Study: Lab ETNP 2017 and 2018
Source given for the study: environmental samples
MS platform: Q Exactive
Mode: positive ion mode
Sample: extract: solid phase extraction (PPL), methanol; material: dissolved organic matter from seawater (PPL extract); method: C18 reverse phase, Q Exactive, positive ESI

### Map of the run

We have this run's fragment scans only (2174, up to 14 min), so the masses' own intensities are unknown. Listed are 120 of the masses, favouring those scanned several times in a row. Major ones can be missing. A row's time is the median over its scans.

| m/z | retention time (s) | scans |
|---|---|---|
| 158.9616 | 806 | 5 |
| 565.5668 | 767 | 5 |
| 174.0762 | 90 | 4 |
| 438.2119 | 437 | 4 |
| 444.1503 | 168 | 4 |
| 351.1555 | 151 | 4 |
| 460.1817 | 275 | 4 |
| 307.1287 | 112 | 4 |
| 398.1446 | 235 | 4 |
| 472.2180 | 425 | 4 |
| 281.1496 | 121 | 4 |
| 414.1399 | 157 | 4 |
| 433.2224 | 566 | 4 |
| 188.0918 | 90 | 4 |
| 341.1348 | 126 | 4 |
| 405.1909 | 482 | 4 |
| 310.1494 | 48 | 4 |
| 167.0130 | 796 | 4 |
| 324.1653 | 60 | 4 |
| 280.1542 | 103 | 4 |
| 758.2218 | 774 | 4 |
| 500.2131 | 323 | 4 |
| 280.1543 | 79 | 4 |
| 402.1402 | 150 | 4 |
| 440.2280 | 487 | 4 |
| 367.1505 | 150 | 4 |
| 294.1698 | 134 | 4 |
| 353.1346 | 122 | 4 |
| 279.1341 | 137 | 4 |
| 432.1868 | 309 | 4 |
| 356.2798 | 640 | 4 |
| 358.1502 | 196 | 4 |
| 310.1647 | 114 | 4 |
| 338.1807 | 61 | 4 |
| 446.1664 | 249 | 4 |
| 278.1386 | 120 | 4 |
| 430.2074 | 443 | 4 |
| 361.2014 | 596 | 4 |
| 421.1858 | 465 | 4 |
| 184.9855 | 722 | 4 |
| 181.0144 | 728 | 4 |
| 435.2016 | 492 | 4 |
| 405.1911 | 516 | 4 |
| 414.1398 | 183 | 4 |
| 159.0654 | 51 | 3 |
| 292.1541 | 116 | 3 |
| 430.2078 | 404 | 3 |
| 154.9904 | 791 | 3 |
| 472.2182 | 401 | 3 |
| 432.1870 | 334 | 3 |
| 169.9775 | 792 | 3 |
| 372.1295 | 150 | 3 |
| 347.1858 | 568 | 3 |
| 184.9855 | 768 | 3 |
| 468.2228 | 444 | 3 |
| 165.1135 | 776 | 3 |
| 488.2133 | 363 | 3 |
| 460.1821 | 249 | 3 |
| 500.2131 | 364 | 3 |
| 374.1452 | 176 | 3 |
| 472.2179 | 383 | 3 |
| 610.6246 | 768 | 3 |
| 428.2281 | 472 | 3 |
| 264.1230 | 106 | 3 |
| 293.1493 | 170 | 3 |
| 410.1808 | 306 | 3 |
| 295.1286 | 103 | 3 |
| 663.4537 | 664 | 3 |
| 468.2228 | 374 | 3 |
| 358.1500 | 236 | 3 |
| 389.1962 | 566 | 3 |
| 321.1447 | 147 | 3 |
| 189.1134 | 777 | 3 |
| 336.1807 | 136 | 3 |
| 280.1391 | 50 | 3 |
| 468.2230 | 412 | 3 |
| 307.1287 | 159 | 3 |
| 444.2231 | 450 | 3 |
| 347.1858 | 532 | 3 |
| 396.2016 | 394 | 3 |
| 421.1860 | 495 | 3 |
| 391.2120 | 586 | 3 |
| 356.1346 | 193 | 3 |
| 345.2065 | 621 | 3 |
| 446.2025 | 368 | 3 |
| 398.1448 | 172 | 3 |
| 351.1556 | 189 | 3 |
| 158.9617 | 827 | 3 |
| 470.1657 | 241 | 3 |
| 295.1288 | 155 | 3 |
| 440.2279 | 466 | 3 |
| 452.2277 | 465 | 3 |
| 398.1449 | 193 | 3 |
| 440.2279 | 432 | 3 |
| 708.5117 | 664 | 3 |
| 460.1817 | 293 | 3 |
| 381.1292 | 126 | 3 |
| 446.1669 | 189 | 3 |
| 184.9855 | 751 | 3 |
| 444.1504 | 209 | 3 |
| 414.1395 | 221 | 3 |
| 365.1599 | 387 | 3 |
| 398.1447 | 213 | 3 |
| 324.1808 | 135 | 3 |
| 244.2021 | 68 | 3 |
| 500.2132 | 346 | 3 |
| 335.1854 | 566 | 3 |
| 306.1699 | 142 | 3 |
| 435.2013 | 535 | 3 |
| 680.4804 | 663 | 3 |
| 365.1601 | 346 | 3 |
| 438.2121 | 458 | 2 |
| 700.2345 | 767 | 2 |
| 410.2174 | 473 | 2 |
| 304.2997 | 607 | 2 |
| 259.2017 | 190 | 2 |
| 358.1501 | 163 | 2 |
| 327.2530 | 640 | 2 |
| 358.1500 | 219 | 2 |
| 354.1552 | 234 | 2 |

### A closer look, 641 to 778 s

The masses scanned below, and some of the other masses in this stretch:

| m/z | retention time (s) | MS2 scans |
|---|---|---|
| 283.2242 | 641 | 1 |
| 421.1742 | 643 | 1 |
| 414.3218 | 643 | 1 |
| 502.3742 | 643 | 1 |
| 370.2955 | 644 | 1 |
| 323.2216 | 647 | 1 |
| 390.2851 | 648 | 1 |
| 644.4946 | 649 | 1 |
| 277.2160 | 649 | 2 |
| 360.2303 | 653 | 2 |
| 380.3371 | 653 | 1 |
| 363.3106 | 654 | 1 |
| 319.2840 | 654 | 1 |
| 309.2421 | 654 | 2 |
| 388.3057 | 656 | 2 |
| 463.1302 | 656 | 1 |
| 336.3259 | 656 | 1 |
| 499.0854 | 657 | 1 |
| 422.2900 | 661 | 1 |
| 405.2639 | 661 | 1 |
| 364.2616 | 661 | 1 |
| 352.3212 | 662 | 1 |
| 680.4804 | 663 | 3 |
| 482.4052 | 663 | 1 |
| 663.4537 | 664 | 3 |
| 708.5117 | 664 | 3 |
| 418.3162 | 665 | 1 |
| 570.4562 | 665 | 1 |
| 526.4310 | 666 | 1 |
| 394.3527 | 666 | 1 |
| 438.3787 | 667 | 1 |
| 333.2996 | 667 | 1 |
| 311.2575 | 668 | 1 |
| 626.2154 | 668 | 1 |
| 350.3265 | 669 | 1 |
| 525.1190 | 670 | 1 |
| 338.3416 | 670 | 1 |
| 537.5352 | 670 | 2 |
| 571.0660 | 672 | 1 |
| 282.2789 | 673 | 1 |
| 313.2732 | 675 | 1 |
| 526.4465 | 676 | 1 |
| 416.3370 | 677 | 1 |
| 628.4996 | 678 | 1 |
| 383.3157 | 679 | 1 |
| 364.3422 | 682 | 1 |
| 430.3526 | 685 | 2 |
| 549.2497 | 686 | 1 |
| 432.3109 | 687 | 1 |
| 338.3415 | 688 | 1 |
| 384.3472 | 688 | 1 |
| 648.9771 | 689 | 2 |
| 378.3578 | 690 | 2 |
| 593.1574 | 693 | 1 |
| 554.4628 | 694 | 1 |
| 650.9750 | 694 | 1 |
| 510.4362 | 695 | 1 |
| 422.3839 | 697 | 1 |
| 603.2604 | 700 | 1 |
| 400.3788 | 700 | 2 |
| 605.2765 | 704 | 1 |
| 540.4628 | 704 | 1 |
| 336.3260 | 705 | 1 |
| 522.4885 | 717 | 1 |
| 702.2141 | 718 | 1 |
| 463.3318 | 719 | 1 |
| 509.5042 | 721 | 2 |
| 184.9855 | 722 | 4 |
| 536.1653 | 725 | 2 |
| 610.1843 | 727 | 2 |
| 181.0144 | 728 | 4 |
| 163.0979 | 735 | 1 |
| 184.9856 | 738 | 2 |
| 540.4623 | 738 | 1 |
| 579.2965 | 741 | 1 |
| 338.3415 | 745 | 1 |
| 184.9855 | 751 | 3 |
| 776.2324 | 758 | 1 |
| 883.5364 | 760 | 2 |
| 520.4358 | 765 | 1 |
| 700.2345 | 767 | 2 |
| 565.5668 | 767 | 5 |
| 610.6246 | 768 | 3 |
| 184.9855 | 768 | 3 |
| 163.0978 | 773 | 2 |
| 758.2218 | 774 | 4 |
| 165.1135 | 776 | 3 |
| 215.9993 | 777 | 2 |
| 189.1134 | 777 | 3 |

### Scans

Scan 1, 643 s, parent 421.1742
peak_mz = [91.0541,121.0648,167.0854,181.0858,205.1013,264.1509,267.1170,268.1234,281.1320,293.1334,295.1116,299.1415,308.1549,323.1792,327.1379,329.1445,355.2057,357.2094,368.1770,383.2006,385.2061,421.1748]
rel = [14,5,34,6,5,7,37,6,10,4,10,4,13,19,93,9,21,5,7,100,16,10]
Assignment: By mass alone: 121.0648 C8H9O+, 91.0541 C7H7+.

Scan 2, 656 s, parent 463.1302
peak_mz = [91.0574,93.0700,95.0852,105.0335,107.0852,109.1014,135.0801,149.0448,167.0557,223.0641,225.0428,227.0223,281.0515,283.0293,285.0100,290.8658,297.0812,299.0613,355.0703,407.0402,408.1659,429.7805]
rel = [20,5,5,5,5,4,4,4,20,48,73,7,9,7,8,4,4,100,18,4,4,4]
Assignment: Likely siloxane background ion. (p = 0.97)

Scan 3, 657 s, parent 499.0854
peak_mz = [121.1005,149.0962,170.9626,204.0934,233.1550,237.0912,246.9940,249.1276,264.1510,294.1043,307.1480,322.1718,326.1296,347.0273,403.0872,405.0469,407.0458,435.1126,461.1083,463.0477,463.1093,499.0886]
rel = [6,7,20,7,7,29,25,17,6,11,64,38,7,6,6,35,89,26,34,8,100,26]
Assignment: Mass differences fit HCl to 463.1093. By mass alone: 149.0962 C10H13O+, 121.1005 C9H13+.

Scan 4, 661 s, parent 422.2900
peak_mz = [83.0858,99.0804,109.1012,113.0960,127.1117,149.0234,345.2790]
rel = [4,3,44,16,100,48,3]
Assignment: Best ion formula, uncertain: C24H40NO5+. (p = 0.86).
Fragment ions:
  149.0234 C8H5O3+
  127.1117 C8H15O+
  113.0960 C7H13O+
  109.1012 C8H13+
  83.0858 C6H11+

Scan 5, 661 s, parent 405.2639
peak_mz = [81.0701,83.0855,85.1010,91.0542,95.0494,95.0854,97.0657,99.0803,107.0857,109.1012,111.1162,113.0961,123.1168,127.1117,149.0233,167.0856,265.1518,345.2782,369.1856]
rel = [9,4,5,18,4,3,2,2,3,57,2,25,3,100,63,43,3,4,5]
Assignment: Likely formula C24H36O5 ([M+H]+, ion C24H37O5+). (p = 0.94).
Fragment ions:
  167.0856 C13H11+
  149.0233 C8H5O3+
  127.1117 C8H15O+
  113.0961 C7H13O+
  109.1012 C8H13+
  95.0494 C6H7O+
  91.0542 C7H7+
  85.1010 C6H13+
  83.0855 C6H11+
  81.0701 C6H9+

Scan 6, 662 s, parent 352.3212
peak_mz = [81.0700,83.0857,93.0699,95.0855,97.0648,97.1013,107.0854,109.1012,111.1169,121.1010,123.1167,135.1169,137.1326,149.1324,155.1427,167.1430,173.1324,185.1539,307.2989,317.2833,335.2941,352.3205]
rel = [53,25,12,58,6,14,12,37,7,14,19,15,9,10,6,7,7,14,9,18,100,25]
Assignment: The ion is C22H42NO2+. (p = 1.00).
Fragment ions:
  352.3205 C22H42NO2+ (precursor)
  335.2941 C22H39O2+ loss of NH3
  317.2833 C22H37O+ loss of H2O + NH3
  307.2989 C21H39O+ loss of CH3NO
  185.1539 C11H21O2+
  173.1324 C13H17+
  167.1430 C11H19O+
  155.1427 C10H19O+
  149.1324 C11H17+
  137.1326 C10H17+
  135.1169 C10H15+
  123.1167 C9H15+
  121.1010 C9H13+
  111.1169 C8H15+
  109.1012 C8H13+
  107.0854 C8H11+
  97.1013 C7H13+
  97.0648 C6H9O+
  95.0855 C7H11+
  93.0699 C7H9+
  83.0857 C6H11+
  81.0700 C6H9+

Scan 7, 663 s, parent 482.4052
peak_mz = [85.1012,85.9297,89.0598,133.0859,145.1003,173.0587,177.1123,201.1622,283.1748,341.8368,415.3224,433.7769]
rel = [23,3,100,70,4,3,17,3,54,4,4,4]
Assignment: Likely formula C25H52O7 ([M+NH4]+, ion C25H56NO7+). (p = 0.95).
Fragment ions:
  283.1748 C12H27O7+
  85.1012 C6H13+

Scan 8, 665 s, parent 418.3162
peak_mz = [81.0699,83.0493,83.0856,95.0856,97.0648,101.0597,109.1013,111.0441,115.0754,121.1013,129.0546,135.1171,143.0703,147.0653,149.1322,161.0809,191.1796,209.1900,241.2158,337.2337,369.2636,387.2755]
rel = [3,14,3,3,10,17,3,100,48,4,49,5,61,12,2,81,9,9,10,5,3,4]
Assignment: Likely formula C22H40O6 ([M+NH4]+, ion C22H44NO6+). (p = 1.00).
Fragment ions:
  241.2158 C15H29O2+
  209.1900 C14H25O+
  191.1796 C14H23+
  161.0809 C7H13O4+
  147.0653 C6H11O4+
  143.0703 C7H11O3+
  135.1171 C10H15+
  129.0546 C6H9O3+
  115.0754 C6H11O2+
  111.0441 C6H7O2+
  101.0597 C5H9O2+
  97.0648 C6H9O+
  83.0493 C5H7O+

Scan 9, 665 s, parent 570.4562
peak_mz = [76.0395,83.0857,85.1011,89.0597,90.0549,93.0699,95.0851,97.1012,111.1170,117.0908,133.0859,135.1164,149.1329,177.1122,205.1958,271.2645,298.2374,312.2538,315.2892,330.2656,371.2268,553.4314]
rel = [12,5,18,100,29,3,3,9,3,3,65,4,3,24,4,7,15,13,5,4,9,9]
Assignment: The ion is C29H64NO9+. (p = 0.98).
Fragment ions:
  553.4314 C29H61O9+ loss of NH3
  371.2268 C16H35O9+
  312.2538 C18H34NO3+
  298.2374 C17H32NO3+
  271.2645 C17H35O2+
  205.1958 C15H25+
  177.1122 C8H17O4+
  135.1164 C10H15+
  133.0859 C6H13O3+
  97.1012 C7H13+
  89.0597 C4H9O2+
  85.1011 C6H13+
  83.0857 C6H11+

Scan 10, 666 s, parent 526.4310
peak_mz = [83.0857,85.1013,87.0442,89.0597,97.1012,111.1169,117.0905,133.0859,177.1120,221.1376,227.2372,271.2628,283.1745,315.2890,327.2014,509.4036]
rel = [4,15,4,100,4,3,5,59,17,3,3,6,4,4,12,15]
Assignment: Likely formula C27H56O8 ([M+NH4]+, ion C27H60NO8+). (p = 0.96).
Fragment ions:
  509.4036 C27H57O8+ loss of NH3
  327.2014 C14H31O8+
  271.2628 C17H35O2+
  117.0905 C6H13O2+
  97.1012 C7H13+
  87.0442 C4H7O2+
  85.1013 C6H13+
Candidates for C27H56O8 [M+NH4]+, with the chance of each:
  19% CCCCCCCCCCCCCOCCOCCOCCOCCOCCOCCOCCO
  10% CCCCCCCCCCCC(C)OCCOCCOCCOCCOCCOCCOCCO (in silico)
  71% none of these

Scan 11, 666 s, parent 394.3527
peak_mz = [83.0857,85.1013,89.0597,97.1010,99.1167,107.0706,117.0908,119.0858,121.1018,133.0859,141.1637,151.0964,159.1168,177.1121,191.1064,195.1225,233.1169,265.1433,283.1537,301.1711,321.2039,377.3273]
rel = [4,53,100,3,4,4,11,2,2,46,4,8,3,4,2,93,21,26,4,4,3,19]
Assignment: Likely formula C21H44O5 ([M+NH4]+, ion C21H48NO5+). (p = 0.92). Likely class: Organooxygen compounds.
Fragment ions:
  377.3273 C21H45O5+ loss of NH3
  195.1225 C8H19O5+
  151.0964 C6H15O4+
  141.1637 C10H21+
  117.0908 C6H13O2+
  107.0706 C4H11O3+
  85.1013 C6H13+
  83.0857 C6H11+
Candidates for C21H44O5 [M+NH4]+, with the chance of each:
  13% 2-[2-[2-(2-tridecoxyethoxy)ethoxy]ethoxy]ethanol, CCCCCCCCCCCCCOCCOCCOCCOCCO
  6% 2-[2-[2-(2-tridecan-7-yloxyethoxy)ethoxy]ethoxy]ethanol, CCCCCCC(CCCCCC)OCCOCCOCCOCCO
  4% CCCCCCCCCCCC(C)OCCOCCOCCOCCO (in silico)
  77% none of these

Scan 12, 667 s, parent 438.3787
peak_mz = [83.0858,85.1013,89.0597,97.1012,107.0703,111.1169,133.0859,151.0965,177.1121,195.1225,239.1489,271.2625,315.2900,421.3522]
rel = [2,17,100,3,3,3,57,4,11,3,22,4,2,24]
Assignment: Likely formula C23H48O6 ([M+NH4]+, ion C23H52NO6+). (p = 0.99). Likely class: Organooxygen compounds.
Fragment ions:
  421.3522 C23H49O6+ loss of NH3
  239.1489 C10H23O6+
  151.0965 C6H15O4+
  85.1013 C6H13+

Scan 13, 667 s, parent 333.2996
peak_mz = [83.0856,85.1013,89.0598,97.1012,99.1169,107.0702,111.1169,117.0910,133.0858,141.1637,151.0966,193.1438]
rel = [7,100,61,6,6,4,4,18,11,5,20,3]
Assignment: The ion is C19H41O4+. (p = 0.99). Likely class: Organooxygen compounds.
Fragment ions:
  151.0966 C6H15O4+
  141.1637 C10H21+
  117.0910 C6H13O2+
  99.1169 C7H15+
  97.1012 C7H13+
  85.1013 C6H13+
  83.0856 C6H11+

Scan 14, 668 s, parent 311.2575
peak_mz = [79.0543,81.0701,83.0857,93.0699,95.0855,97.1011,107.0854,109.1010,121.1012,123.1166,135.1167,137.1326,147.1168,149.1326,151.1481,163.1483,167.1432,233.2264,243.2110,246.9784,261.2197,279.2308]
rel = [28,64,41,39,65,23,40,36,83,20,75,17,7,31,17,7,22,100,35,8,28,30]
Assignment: The ion is C19H35O3+. (p = 1.00).
Fragment ions:
  279.2308 C18H31O2+ loss of CH4O
  243.2110 C18H27+
  233.2264 C17H29+ loss of C2H6O3
  167.1432 C11H19O+
  163.1483 C12H19+
  151.1481 C11H19+
  149.1326 C11H17+
  147.1168 C11H15+
  137.1326 C10H17+
  135.1167 C10H15+
  123.1166 C9H15+
  121.1012 C9H13+
  109.1010 C8H13+
  107.0854 C8H11+
  97.1011 C7H13+
  95.0855 C7H11+
  93.0699 C7H9+
  83.0857 C6H11+
  81.0701 C6H9+
  79.0543 C6H7+

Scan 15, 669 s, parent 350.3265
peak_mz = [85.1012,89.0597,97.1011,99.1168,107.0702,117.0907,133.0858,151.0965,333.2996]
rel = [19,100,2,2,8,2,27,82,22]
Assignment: [M+NH4]+ of C19H40O4; a weak lead is 2-[2-(2-tridecoxyethoxy)ethoxy]ethanol, CCCCCCCCCCCCCOCCOCCOCCO or something close to it. (p = 0.57).
Fragment ions:
  333.2996 C19H41O4+ loss of NH3
  151.0965 C6H15O4+
  107.0702 C4H11O3+
  85.1012 C6H13+

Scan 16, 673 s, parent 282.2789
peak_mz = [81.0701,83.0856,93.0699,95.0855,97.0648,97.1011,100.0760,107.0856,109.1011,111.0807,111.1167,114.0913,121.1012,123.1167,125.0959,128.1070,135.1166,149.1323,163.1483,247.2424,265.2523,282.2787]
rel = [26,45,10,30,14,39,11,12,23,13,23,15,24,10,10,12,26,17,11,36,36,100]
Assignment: FA 18:1 amide, C18H35NO, [M+H]+ (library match).
Fragment ions:
  282.2787 C18H36NO+ (precursor)
  265.2523 C18H33O+ loss of NH3
  247.2424 C18H31+ loss of H2O + NH3
  149.1323 C11H17+
  135.1166 C10H15+
  128.1070 C7H14NO+
  125.0959 C8H13O+
  123.1167 C9H15+
  121.1012 C9H13+
  114.0913 C6H12NO+
  111.1167 C8H15+
  111.0807 C7H11O+
  109.1011 C8H13+
  107.0856 C8H11+
  100.0760 C5H10NO+
  97.1011 C7H13+
  97.0648 C6H9O+
  95.0855 C7H11+
  93.0699 C7H9+
  83.0856 C6H11+
  81.0701 C6H9+

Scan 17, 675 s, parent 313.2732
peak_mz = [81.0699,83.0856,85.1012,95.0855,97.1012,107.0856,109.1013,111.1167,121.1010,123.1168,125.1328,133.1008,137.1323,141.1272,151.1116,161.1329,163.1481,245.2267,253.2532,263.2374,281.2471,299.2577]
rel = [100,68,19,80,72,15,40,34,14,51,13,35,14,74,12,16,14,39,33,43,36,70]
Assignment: Likely formula C19H36O3 ([M+H]+, ion C19H37O3+). (p = 0.76).
Fragment ions:
  299.2577 C18H35O3+ loss of CH2
  281.2471 C18H33O2+ loss of CH4O
  263.2374 C18H31O+
  253.2532 C17H33O+ loss of C2H4O2
  245.2267 C18H29+
  163.1481 C12H19+
  161.1329 C12H17+
  151.1116 C10H15O+
  141.1272 C9H17O+
  137.1323 C10H17+
  133.1008 C10H13+
  125.1328 C9H17+
  123.1168 C9H15+
  121.1010 C9H13+
  111.1167 C8H15+
  109.1013 C8H13+
  107.0856 C8H11+
  97.1012 C7H13+
  95.0855 C7H11+
  85.1012 C6H13+
  83.0856 C6H11+
  81.0699 C6H9+
Candidates for C19H36O3 [M+H]+, with the chance of each:
  17% Methyl 10-oxooctadecanoate, CCCCCCCCC(=O)CCCCCCCCC(=O)OC
  3% CCCCCCCCC1OC1CCCCCCCC(=O)OC
  80% none of these

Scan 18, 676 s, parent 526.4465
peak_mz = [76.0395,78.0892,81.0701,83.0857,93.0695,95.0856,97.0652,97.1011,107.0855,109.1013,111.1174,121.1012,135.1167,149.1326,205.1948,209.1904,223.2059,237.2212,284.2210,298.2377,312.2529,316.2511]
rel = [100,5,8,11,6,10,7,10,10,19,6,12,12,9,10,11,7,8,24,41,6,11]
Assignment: Likely formula C31H59NO5 ([M+H]+, ion C31H60NO5+). (p = 0.99).
Fragment ions:
  312.2529 C18H34NO3+
  298.2377 C17H32NO3+
  284.2210 C16H30NO3+
  237.2212 C16H29O+
  223.2059 C15H27O+
  209.1904 C14H25O+
  205.1948 C15H25+
  149.1326 C11H17+
  135.1167 C10H15+
  121.1012 C9H13+
  111.1174 C8H15+
  109.1013 C8H13+
  107.0855 C8H11+
  97.1011 C7H13+
  97.0652 C6H9O+
  95.0856 C7H11+
  93.0695 C7H9+
  83.0857 C6H11+
  81.0701 C6H9+
  76.0395 C2H6NO2+

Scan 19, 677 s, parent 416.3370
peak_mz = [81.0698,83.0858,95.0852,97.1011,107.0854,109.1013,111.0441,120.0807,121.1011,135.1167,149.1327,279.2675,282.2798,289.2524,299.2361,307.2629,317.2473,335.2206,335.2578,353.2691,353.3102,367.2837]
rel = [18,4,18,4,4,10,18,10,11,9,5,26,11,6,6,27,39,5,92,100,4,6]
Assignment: Likely formula C23H42O5 ([M+NH4]+, ion C23H46NO5+). (p = 0.98).
Fragment ions:
  367.2837 C22H39O4+
  353.2691 C21H37O4+
  335.2578 C21H35O3+
  317.2473 C21H33O2+
  307.2629 C20H35O2+
  299.2361 C21H31O+
  289.2524 C20H33O+
  282.2798 C18H36NO+
  279.2675 C19H35O+
  149.1327 C11H17+
  135.1167 C10H15+
  121.1011 C9H13+
  111.0441 C6H7O2+
  109.1013 C8H13+
  107.0854 C8H11+
  95.0852 C7H11+
  83.0858 C6H11+
  81.0698 C6H9+

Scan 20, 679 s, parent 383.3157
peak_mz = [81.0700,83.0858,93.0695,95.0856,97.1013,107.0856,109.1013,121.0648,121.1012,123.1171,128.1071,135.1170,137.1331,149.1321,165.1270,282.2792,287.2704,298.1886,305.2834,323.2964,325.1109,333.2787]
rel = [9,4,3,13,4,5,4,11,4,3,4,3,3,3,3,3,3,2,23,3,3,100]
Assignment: Likely formula C23H42O4 ([M+H]+, ion C23H43O4+). (p = 0.78).
Fragment ions:
  333.2787 C22H37O2+
  305.2834 C21H37O+ loss of C2H6O3
  121.1012 C9H13+
  121.0648 C8H9O+
  109.1013 C8H13+
  107.0856 C8H11+
  97.1013 C7H13+
  95.0856 C7H11+
  83.0858 C6H11+
  81.0700 C6H9+

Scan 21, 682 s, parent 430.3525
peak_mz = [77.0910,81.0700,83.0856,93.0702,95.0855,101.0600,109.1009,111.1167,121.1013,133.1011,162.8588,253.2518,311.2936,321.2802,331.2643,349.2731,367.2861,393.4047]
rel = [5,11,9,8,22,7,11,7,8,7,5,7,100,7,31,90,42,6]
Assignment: Likely formula C24H44O5 ([M+NH4]+, ion C24H48NO5+). (p = 0.97).
Fragment ions:
  349.2731 C22H37O3+
  331.2643 C22H35O2+
  321.2802 C21H37O2+
  311.2936 C20H39O2+
  253.2518 C17H33O+
  133.1011 C10H13+
  121.1013 C9H13+
  111.1167 C8H15+
  109.1009 C8H13+
  101.0600 C5H9O2+
  95.0855 C7H11+
  93.0702 C7H9+
  83.0856 C6H11+
  81.0700 C6H9+
Candidates for C24H44O5 [M+NH4]+, with the chance of each:
  27% CCCCCCCCCCCCCCCCC1(OC)C=CC(CC(=O)OC)OO1
  73% none of these

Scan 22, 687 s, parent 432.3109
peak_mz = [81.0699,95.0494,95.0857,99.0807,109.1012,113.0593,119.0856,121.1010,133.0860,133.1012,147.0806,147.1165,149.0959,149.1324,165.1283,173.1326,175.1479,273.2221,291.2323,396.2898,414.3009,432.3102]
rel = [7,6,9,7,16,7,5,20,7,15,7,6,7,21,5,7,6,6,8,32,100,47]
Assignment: The ion is C26H42NO4+. (p = 1.00).
Fragment ions:
  432.3102 C26H42NO4+ (precursor)
  414.3009 C26H40NO3+ loss of H2O
  396.2898 C26H38NO2+ loss of 2 H2O
  291.2323 C19H31O2+
  273.2221 C19H29O+
  175.1479 C13H19+
  173.1326 C13H17+
  165.1283 C11H17O+
  149.1324 C11H17+
  149.0959 C10H13O+
  147.1165 C11H15+
  147.0806 C10H11O+
  133.1012 C10H13+
  121.1010 C9H13+
  119.0856 C9H11+
  113.0593 C6H9O2+
  109.1012 C8H13+
  99.0807 C6H11O+
  95.0857 C7H11+
  95.0494 C6H7O+
  81.0699 C6H9+

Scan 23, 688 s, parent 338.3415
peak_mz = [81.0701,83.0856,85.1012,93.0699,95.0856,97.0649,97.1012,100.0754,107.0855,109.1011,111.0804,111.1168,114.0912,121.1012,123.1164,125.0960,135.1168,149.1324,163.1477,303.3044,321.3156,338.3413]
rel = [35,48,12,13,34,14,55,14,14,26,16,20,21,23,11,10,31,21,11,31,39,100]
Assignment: The ion is C22H44NO+. (p = 1.00).
Fragment ions:
  338.3413 C22H44NO+ (precursor)
  321.3156 C22H41O+ loss of NH3
  303.3044 C22H39+ loss of H2O + NH3
  163.1477 C12H19+
  149.1324 C11H17+
  135.1168 C10H15+
  125.0960 C8H13O+
  123.1164 C9H15+
  121.1012 C9H13+
  114.0912 C6H12NO+
  111.1168 C8H15+
  111.0804 C7H11O+
  109.1011 C8H13+
  107.0855 C8H11+
  100.0754 C5H10NO+
  97.1012 C7H13+
  97.0649 C6H9O+
  95.0856 C7H11+
  93.0699 C7H9+
  85.1012 C6H13+
  83.0856 C6H11+
  81.0701 C6H9+

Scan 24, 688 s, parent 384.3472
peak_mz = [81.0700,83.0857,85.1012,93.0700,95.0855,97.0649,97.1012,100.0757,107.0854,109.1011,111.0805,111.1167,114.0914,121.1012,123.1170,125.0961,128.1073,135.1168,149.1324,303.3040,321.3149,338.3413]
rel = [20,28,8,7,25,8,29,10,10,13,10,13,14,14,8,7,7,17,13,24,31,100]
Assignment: Likely formula C23H45NO3 ([M+H]+, ion C23H46NO3+). (p = 0.98).
Fragment ions:
  338.3413 C22H44NO+ loss of CH2O2
  321.3149 C22H41O+ loss of CH5NO2
  303.3040 C22H39+
  149.1324 C11H17+
  135.1168 C10H15+
  128.1073 C7H14NO+
  125.0961 C8H13O+
  123.1170 C9H15+
  121.1012 C9H13+
  114.0914 C6H12NO+
  111.1167 C8H15+
  111.0805 C7H11O+
  109.1011 C8H13+
  107.0854 C8H11+
  100.0757 C5H10NO+
  97.1012 C7H13+
  97.0649 C6H9O+
  95.0855 C7H11+
  93.0700 C7H9+
  85.1012 C6H13+
  83.0857 C6H11+
  81.0700 C6H9+
Candidates for C23H45NO3 [M+H]+, with the chance of each:
  14% 23-amino-23-oxotricosanoic acid, NC(=O)CCCCCCCCCCCCCCCCCCCCCC(=O)O
  86% none of these

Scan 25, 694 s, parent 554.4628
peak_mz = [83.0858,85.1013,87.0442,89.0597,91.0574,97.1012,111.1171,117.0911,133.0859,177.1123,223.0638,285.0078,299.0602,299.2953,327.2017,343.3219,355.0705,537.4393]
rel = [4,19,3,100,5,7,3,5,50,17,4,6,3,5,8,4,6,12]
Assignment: Likely formula C29H60O8 ([M+NH4]+, ion C29H64NO8+). (p = 0.98).
Fragment ions:
  327.2017 C14H31O8+
  299.2953 C19H39O2+
  117.0911 C6H13O2+
  97.1012 C7H13+
  85.1013 C6H13+
  83.0858 C6H11+
Candidates for C29H60O8 [M+NH4]+, with the chance of each:
  48% CCCCCCCCCCCCCCCOCCOCCOCCOCCOCCOCCOCCO
  52% none of these

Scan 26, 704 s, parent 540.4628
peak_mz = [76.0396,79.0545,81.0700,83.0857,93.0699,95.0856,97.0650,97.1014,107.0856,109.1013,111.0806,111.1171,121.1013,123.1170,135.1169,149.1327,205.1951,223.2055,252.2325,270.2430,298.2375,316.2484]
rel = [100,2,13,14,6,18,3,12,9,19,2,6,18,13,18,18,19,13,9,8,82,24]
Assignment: The ion is C32H62NO5+. (p = 1.00).
Fragment ions:
  316.2484 C17H34NO4+
  298.2375 C17H32NO3+
  270.2430 C16H32NO2+
  252.2325 C16H30NO+
  223.2055 C15H27O+
  205.1951 C15H25+
  149.1327 C11H17+
  135.1169 C10H15+
  123.1170 C9H15+
  121.1013 C9H13+
  111.1171 C8H15+
  109.1013 C8H13+
  107.0856 C8H11+
  97.1014 C7H13+
  95.0856 C7H11+
  93.0699 C7H9+
  83.0857 C6H11+
  81.0700 C6H9+
  76.0396 C2H6NO2+

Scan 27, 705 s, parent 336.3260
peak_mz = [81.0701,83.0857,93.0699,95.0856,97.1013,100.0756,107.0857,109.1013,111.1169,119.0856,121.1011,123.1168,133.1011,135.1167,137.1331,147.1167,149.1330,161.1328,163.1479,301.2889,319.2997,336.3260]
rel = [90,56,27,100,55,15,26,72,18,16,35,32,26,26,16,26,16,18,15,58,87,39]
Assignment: Likely formula C22H41NO ([M+H]+, ion C22H42NO+). (p = 0.95).
Fragment ions:
  336.3260 C22H42NO+ (precursor)
  319.2997 C22H39O+ loss of NH3
  301.2889 C22H37+ loss of H2O + NH3
  163.1479 C12H19+
  161.1328 C12H17+
  149.1330 C11H17+
  147.1167 C11H15+
  137.1331 C10H17+
  135.1167 C10H15+
  133.1011 C10H13+
  123.1168 C9H15+
  121.1011 C9H13+
  119.0856 C9H11+
  111.1169 C8H15+
  109.1013 C8H13+
  107.0857 C8H11+
  100.0756 C5H10NO+
  97.1013 C7H13+
  95.0856 C7H11+
  93.0699 C7H9+
  83.0857 C6H11+
  81.0701 C6H9+

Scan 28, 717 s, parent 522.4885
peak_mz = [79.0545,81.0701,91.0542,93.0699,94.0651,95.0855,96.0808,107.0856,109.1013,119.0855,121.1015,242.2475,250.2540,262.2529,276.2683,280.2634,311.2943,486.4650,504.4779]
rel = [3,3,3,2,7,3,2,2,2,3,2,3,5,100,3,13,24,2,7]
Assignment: A weak lead: Cer 33:2;O2, C33H63NO3, [M+H]+. (p = 0.67).
Fragment ions:
  504.4779 C33H62NO2+ loss of H2O
  311.2943 C20H39O2+
  280.2634 C18H34NO+
  262.2529 C18H32N+
  250.2540 C17H32N+
  94.0651 C6H8N+

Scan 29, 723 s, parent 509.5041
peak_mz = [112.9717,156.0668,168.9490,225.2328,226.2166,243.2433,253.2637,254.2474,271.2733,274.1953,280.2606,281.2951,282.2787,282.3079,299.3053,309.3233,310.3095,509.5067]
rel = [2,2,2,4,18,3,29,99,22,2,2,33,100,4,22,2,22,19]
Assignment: Likely formula C32H64N2O2 ([M+H]+, ion C32H65N2O2+). (p = 0.94).
Fragment ions:
  509.5067 C32H65N2O2+ (precursor)
  310.3095 C20H40NO+
  299.3053 C18H39N2O+
  282.2787 C18H36NO+
  281.2951 C18H37N2+
  271.2733 C16H35N2O+
  254.2474 C16H32NO+
  253.2637 C16H33N2+
  226.2166 C14H28NO+
Candidates for C32H64N2O2 [M+H]+, with the chance of each:
  50% N-[2-(tetradecanoylamino)ethyl]hexadecanamide, CCCCCCCCCCCCCCCC(=O)NCCNC(=O)CCCCCCCCCCCCC
  50% none of these

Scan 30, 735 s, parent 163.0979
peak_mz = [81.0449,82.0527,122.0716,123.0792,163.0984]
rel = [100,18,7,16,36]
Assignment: The ion is C8H11N4+. (p = 1.00).
Fragment ions:
  163.0984 C8H11N4+ (precursor)
  123.0792 C6H9N3+•
  122.0716 C6H8N3+ loss of C2H3N
  81.0449 C4H5N2+ loss of C4H6N2

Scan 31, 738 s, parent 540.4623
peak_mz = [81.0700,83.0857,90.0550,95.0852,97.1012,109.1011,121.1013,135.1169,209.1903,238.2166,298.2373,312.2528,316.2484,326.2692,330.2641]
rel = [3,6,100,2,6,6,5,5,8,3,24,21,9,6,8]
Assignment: Likely formula C32H61NO5 ([M+H]+, ion C32H62NO5+). (p = 0.99).
Fragment ions:
  330.2641 C18H36NO4+
  326.2692 C19H36NO3+
  316.2484 C17H34NO4+
  312.2528 C18H34NO3+
  298.2373 C17H32NO3+
  209.1903 C14H25O+
  135.1169 C10H15+
  121.1013 C9H13+
  109.1011 C8H13+
  97.1012 C7H13+
  90.0550 C3H8NO2+
  83.0857 C6H11+

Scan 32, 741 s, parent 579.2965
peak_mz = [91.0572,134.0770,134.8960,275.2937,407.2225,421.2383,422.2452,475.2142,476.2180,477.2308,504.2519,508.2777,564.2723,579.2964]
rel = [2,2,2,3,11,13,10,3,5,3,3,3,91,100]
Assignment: Likely formula C35H38N4O4 ([M+H]+, ion C35H39N4O4+). (p = 0.94).
Fragment ions:
  579.2964 C35H39N4O4+ (precursor)
  564.2723 C34H36N4O4+•
Candidates for C35H38N4O4 [M+H]+, with the chance of each:
  13% CCC1=C(C)C2=NC1=CC1=C(C)C3=C(O)CC(=C4NC(=C(C)C5=NC(=C2)C(C(C)=O)=C5C)C(C)C4CCC(=O)OC)C3=N1
  6% CCC(O)=C1C2=NC(=C1C)C=C1NC(=C3CC(=O)C4=C(C)C(=CC5=NC(=C2)C(C)=C5CC)N=C34)C(CCC(=O)OC)C1C
  81% none of these

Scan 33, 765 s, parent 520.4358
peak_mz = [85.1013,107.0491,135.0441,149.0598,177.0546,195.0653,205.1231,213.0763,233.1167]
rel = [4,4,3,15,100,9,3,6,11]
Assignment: Likely formula C32H54O4 ([M+NH4]+, ion C32H58NO4+). (p = 0.93).
Fragment ions:
  233.1167 C14H17O3+
  195.0653 C10H11O4+
  177.0546 C10H9O3+
  149.0598 C9H9O2+
  107.0491 C7H7O+
  85.1013 C6H13+

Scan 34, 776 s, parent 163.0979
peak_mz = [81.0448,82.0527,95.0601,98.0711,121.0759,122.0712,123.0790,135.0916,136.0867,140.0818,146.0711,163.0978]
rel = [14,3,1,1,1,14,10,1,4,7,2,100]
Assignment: The ion is C8H11N4+. (p = 1.00).
Fragment ions:
  163.0978 C8H11N4+ (precursor)
  146.0711 C8H8N3+ loss of NH3
  136.0867 C7H10N3+ loss of HCN
  123.0790 C6H9N3+•
  122.0712 C6H8N3+ loss of C2H3N
  121.0759 C7H9N2+ loss of CH2N2
  98.0711 C4H8N3+ loss of C4H3N
  95.0601 C5H7N2+ loss of C3H4N2
  81.0448 C4H5N2+ loss of C4H6N2

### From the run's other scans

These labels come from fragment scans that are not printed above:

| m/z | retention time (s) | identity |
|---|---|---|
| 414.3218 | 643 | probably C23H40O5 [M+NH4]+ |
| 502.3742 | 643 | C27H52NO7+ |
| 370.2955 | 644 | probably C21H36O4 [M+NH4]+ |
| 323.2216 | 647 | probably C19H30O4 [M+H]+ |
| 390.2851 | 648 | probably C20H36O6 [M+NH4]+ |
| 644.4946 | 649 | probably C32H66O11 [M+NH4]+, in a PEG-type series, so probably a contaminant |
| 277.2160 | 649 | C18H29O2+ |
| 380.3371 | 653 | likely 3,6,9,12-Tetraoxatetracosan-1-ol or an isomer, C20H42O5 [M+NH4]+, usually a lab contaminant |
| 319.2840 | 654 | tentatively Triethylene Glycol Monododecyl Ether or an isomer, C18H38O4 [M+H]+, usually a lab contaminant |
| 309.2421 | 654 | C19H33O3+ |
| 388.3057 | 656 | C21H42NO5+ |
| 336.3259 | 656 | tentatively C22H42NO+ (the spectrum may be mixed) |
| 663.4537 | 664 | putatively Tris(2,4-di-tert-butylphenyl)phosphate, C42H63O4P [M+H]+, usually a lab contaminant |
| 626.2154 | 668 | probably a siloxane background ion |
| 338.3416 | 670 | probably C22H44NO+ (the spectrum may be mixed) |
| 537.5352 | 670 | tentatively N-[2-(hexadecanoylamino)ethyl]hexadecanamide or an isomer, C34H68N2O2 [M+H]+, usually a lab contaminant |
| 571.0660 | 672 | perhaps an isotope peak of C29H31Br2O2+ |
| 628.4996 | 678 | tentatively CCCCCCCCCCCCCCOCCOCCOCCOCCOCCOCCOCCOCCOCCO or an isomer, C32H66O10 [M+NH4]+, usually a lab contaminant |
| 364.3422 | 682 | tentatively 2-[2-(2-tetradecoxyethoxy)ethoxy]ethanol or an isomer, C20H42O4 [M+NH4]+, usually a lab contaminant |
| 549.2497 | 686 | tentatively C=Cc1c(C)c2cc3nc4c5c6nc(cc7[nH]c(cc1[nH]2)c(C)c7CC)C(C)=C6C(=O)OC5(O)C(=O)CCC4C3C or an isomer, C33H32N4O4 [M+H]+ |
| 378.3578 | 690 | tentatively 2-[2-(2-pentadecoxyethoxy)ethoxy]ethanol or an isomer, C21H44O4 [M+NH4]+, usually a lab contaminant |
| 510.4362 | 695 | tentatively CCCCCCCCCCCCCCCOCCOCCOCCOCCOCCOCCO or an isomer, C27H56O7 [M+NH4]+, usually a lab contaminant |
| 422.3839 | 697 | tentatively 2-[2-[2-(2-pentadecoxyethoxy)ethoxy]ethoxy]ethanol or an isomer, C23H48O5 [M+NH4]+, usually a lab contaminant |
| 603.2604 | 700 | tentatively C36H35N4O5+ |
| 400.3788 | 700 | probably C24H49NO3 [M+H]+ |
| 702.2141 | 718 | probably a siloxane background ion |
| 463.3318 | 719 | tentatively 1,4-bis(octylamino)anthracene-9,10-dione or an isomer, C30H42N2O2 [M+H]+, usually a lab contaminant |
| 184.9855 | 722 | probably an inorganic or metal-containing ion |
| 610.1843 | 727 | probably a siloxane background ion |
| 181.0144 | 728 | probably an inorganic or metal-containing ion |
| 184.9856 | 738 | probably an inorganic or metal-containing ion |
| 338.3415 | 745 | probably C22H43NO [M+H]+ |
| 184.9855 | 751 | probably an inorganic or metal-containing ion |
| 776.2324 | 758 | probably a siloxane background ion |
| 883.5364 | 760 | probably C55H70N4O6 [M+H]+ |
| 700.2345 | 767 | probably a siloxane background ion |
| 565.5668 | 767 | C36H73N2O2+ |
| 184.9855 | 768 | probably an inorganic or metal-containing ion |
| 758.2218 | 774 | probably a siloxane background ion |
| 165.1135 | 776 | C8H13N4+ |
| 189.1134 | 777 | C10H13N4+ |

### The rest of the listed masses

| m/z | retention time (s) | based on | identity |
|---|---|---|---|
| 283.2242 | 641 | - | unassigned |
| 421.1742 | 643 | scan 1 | unassigned |
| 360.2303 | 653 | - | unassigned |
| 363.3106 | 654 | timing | probably [M+H]+ of the molecule that gives 380.3371 (likely 3,6,9,12-Tetraoxatetracosan-1-ol or an isomer), usually a lab contaminant |
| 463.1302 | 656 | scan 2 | probably a siloxane background ion |
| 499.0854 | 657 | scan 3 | unassigned |
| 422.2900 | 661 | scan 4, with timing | probably [M+NH4]+ of the molecule that gives 405.2639 (C24H36O5) |
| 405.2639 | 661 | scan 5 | probably C24H36O5 [M+H]+ |
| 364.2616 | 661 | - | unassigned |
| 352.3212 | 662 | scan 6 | C22H42NO2+ |
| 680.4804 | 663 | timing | probably [M+NH4]+ of the molecule that gives 663.4537 (putatively Tris(2,4-di-tert-butylphenyl)phosphate), usually a lab contaminant |
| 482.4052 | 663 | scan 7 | probably C25H52O7 [M+NH4]+, in a PEG-type series, so probably a contaminant |
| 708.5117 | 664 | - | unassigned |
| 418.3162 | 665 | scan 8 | probably C22H40O6 [M+NH4]+ |
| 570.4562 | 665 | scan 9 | C29H64NO9+, in a PEG-type series, so probably a contaminant |
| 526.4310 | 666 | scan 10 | probably C27H56O8 [M+NH4]+, in a PEG-type series, so probably a contaminant |
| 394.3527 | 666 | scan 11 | probably C21H44O5 [M+NH4]+, in a PEG-type series, so probably a contaminant |
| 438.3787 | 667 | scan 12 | probably C23H48O6 [M+NH4]+, in a PEG-type series, so probably a contaminant |
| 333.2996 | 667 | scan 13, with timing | probably [M+H]+ of the molecule that gives 350.3265 (tentatively 2-[2-(2-tridecoxyethoxy)ethoxy]ethanol or an isomer), usually a lab contaminant |
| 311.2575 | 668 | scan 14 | C19H35O3+ |
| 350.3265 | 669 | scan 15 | tentatively 2-[2-(2-tridecoxyethoxy)ethoxy]ethanol or an isomer, C19H40O4 [M+NH4]+, usually a lab contaminant |
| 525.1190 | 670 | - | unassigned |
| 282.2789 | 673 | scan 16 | putatively FA 18:1 amide, C18H35NO [M+H]+, usually a lab contaminant |
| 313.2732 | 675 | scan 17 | probably C19H36O3 [M+H]+ |
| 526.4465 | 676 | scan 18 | probably C31H59NO5 [M+H]+ |
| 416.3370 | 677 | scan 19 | probably C23H42O5 [M+NH4]+ |
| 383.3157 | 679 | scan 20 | probably C23H42O4 [M+H]+ |
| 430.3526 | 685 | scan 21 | probably C24H44O5 [M+NH4]+ |
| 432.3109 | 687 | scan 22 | C26H42NO4+ |
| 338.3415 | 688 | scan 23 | C22H44NO+ |
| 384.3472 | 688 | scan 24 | probably C23H45NO3 [M+H]+ |
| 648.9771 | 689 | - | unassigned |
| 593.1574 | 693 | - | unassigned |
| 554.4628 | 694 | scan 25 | probably C29H60O8 [M+NH4]+, in a PEG-type series, so probably a contaminant |
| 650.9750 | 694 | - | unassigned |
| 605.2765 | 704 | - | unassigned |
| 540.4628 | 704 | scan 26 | C32H62NO5+ |
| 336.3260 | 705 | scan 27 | probably C22H41NO [M+H]+ |
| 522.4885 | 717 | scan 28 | tentatively Cer 33:2;O2, C33H63NO3 [M+H]+ |
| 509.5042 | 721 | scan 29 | probably C32H64N2O2 [M+H]+ |
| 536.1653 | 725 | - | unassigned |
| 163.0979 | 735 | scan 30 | C8H11N4+ |
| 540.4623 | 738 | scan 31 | probably C32H61NO5 [M+H]+ |
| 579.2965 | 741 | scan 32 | probably C35H38N4O4 [M+H]+ |
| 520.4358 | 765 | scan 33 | probably C32H54O4 [M+NH4]+ |
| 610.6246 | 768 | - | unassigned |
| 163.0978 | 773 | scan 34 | C8H11N4+ |
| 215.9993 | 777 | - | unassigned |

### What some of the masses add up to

- At 653 s, 2 masses probably come from one molecule, likely 3,6,9,12-Tetraoxatetracosan-1-ol or an isomer (C20H42O5), usually a lab contaminant: 380.3371 [M+NH4]+ and 363.3106 [M+H]+.
- At 661 s, 2 masses probably come from one molecule, C24H36O5: 405.2639 [M+H]+ and 422.2900 [M+NH4]+.
- At 664 s, 2 masses probably come from one molecule, putatively Tris(2,4-di-tert-butylphenyl)phosphate (C42H63O4P), usually a lab contaminant: 663.4537 [M+H]+ and 680.4804 [M+NH4]+.
- At 669 s, 2 masses probably come from one molecule, tentatively 2-[2-(2-tridecoxyethoxy)ethoxy]ethanol or an isomer (C19H40O4), usually a lab contaminant: 350.3265 [M+NH4]+ and 333.2996 [M+H]+.